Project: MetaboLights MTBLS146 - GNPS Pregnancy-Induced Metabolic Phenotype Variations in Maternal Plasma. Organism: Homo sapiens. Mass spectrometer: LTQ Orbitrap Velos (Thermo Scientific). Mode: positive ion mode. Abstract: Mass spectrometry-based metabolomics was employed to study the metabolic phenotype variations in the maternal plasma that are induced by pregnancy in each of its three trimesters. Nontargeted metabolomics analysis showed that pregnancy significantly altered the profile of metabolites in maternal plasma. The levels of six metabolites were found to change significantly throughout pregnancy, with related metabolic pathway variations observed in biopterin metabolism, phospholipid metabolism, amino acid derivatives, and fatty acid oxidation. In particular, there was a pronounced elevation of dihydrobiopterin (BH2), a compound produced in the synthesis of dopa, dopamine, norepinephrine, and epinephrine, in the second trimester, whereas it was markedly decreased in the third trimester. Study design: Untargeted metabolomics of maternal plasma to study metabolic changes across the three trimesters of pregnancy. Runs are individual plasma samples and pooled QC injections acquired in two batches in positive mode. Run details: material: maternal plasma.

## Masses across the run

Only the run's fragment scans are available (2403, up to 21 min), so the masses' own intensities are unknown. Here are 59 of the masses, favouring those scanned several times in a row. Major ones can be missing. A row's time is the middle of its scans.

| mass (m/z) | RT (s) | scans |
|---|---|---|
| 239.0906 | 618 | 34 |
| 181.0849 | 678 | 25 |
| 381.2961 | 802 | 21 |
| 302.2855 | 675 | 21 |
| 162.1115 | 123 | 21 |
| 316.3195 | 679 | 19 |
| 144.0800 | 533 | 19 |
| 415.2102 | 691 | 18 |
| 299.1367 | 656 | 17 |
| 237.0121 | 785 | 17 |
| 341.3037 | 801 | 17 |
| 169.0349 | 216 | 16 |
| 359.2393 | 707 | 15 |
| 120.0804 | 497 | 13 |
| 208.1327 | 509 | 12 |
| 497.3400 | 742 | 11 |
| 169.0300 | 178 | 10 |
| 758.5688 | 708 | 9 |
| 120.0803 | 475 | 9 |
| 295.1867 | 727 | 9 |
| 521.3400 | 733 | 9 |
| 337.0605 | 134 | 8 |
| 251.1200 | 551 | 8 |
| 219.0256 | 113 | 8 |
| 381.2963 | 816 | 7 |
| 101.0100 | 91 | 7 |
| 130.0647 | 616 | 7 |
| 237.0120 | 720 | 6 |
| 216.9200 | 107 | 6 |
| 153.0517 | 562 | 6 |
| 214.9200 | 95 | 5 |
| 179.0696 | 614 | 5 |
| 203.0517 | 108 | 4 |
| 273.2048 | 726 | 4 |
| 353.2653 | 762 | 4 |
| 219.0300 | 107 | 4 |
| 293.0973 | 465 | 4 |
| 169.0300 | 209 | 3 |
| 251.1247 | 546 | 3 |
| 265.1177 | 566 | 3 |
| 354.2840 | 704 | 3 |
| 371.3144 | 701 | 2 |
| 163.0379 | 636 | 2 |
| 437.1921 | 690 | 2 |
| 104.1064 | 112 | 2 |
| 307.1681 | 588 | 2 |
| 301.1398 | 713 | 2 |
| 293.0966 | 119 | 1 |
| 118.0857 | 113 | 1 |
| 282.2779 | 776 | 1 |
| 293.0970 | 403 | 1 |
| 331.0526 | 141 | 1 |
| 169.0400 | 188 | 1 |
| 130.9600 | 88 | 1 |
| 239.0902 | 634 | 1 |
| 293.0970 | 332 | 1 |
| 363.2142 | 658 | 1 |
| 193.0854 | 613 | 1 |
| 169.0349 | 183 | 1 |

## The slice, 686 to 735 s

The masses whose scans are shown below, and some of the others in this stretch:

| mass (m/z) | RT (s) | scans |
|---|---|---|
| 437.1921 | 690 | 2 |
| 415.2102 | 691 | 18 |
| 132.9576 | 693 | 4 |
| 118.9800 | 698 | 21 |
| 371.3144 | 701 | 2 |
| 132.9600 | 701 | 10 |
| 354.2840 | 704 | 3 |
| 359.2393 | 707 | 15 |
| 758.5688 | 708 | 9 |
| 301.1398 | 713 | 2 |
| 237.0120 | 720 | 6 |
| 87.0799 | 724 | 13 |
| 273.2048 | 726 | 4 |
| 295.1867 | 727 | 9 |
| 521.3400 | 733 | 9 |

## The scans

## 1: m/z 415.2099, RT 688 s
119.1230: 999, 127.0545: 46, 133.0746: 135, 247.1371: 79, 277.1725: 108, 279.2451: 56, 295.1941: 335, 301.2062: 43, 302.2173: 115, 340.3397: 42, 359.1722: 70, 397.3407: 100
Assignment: Best ion formula, uncertain: C24H31O6+. This scan alone may not settle the call. Much of the strong signal is not assigned to this ion.

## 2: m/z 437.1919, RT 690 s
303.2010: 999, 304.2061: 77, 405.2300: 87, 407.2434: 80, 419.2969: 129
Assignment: Best ion formula, uncertain: C24H30NaO6+. This ion alone may not settle the call. Much of the strong signal is not assigned to this ion.

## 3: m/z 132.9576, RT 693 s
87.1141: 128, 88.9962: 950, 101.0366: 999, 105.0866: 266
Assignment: Likely inorganic or metal-containing ion. This scan alone may not settle the call.

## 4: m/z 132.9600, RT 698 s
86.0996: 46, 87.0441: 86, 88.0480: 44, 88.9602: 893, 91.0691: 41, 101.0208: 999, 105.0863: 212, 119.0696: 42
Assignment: Likely inorganic or metal-containing ion. This scan alone may not settle the call.

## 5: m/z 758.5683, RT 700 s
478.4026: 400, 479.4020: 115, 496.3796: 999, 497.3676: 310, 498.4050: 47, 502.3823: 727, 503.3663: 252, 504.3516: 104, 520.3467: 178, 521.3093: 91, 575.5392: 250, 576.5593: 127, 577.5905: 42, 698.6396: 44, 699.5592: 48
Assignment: Best ion formula, uncertain: C42H81NO8P+. This scan alone may not settle the call.
Peaks: m/z 577.5905 C39H77O2+; m/z 575.5392 C38H71O3+; m/z 498.4050 C29H57NO3P+; m/z 478.4026 C26H57NO4P+

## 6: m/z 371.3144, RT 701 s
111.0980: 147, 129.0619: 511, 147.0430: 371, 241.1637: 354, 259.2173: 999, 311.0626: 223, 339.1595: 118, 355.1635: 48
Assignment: Best ion formula, uncertain: C22H43O4+. This scan alone may not settle the call. Much of the strong signal is not assigned to this ion.

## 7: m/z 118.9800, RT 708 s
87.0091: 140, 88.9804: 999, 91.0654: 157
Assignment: Likely inorganic or metal-containing ion. This scan alone may not settle the call.

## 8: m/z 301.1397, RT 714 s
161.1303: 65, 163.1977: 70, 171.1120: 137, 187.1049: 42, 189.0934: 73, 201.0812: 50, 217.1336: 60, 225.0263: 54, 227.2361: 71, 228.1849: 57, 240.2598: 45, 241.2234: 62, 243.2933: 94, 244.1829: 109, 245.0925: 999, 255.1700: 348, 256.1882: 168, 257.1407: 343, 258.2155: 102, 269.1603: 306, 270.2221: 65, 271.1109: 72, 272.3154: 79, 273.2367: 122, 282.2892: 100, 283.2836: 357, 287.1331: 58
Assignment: Best ion formula, uncertain: C16H22NaO4+. This ion alone may not settle the call. Much of the strong signal is not assigned to this ion.

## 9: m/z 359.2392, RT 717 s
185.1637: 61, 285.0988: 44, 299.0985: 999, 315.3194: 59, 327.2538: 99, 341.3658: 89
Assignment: Likely siloxane background ion. This scan alone may not settle the call.

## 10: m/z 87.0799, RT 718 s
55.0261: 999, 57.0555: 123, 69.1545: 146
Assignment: Best ion formula, uncertain: C5H11O+. This scan alone may not settle the call. Much of the strong signal is not assigned to this ion.

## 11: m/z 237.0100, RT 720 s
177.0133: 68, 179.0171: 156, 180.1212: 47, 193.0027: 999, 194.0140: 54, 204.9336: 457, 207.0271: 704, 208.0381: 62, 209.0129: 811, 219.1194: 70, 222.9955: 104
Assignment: Likely inorganic or metal-containing ion. This scan alone may not settle the call.

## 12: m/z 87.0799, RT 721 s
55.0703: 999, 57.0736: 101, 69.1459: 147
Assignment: Ion formula C5H11O+; adduct and structure open. This scan alone may not settle the call. Much of the strong signal is not assigned to this ion.

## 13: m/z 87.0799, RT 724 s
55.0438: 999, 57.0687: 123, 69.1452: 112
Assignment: Best ion formula, uncertain: C5H11O+. This scan alone may not settle the call. Much of the strong signal is not assigned to this ion.

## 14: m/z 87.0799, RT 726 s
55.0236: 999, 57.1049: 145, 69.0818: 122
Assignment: Best ion formula, uncertain: C5H11O+. This scan alone may not settle the call. Much of the strong signal is not assigned to this ion.

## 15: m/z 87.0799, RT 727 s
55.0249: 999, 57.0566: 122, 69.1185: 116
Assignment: Best ion formula, uncertain: C5H11O+. This scan alone may not settle the call. Much of the strong signal is not assigned to this ion.

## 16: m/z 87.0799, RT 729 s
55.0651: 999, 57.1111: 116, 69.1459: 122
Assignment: Best ion formula, uncertain: C5H11O+. This scan alone may not settle the call. Much of the strong signal is not assigned to this ion.

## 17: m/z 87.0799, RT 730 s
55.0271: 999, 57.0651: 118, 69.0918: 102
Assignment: Best ion formula, uncertain: C5H11O+. This scan alone may not settle the call. Much of the strong signal is not assigned to this ion.

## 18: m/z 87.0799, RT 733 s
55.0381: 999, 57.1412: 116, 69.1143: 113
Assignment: Best ion formula, uncertain: C5H11O+. This scan alone may not settle the call. Much of the strong signal is not assigned to this ion.

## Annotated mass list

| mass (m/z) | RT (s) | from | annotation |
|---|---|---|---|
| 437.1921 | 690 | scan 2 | tentatively C24H30NaO6+ (the spectrum may be mixed) |
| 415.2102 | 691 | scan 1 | tentatively C24H31O6+ (the spectrum may be mixed) |
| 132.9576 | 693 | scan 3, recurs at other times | probably an inorganic or metal-containing ion (perhaps background, or a peak's tail) |
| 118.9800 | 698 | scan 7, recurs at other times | probably an inorganic or metal-containing ion (perhaps background, or a peak's tail) |
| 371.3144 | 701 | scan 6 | tentatively C22H43O4+ (the spectrum may be mixed) |
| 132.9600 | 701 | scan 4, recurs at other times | probably an inorganic or metal-containing ion (perhaps background, or a peak's tail) |
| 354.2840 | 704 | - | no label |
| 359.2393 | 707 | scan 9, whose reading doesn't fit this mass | no label |
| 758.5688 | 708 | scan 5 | tentatively C42H81NO8P+ |
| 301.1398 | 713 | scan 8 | tentatively C16H22NaO4+ (the spectrum may be mixed) |
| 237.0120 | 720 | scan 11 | probably an inorganic or metal-containing ion |
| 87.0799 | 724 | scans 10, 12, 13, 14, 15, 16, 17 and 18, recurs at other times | tentatively C5H11O+ (the spectrum may be mixed) (perhaps background, or a peak's tail) |
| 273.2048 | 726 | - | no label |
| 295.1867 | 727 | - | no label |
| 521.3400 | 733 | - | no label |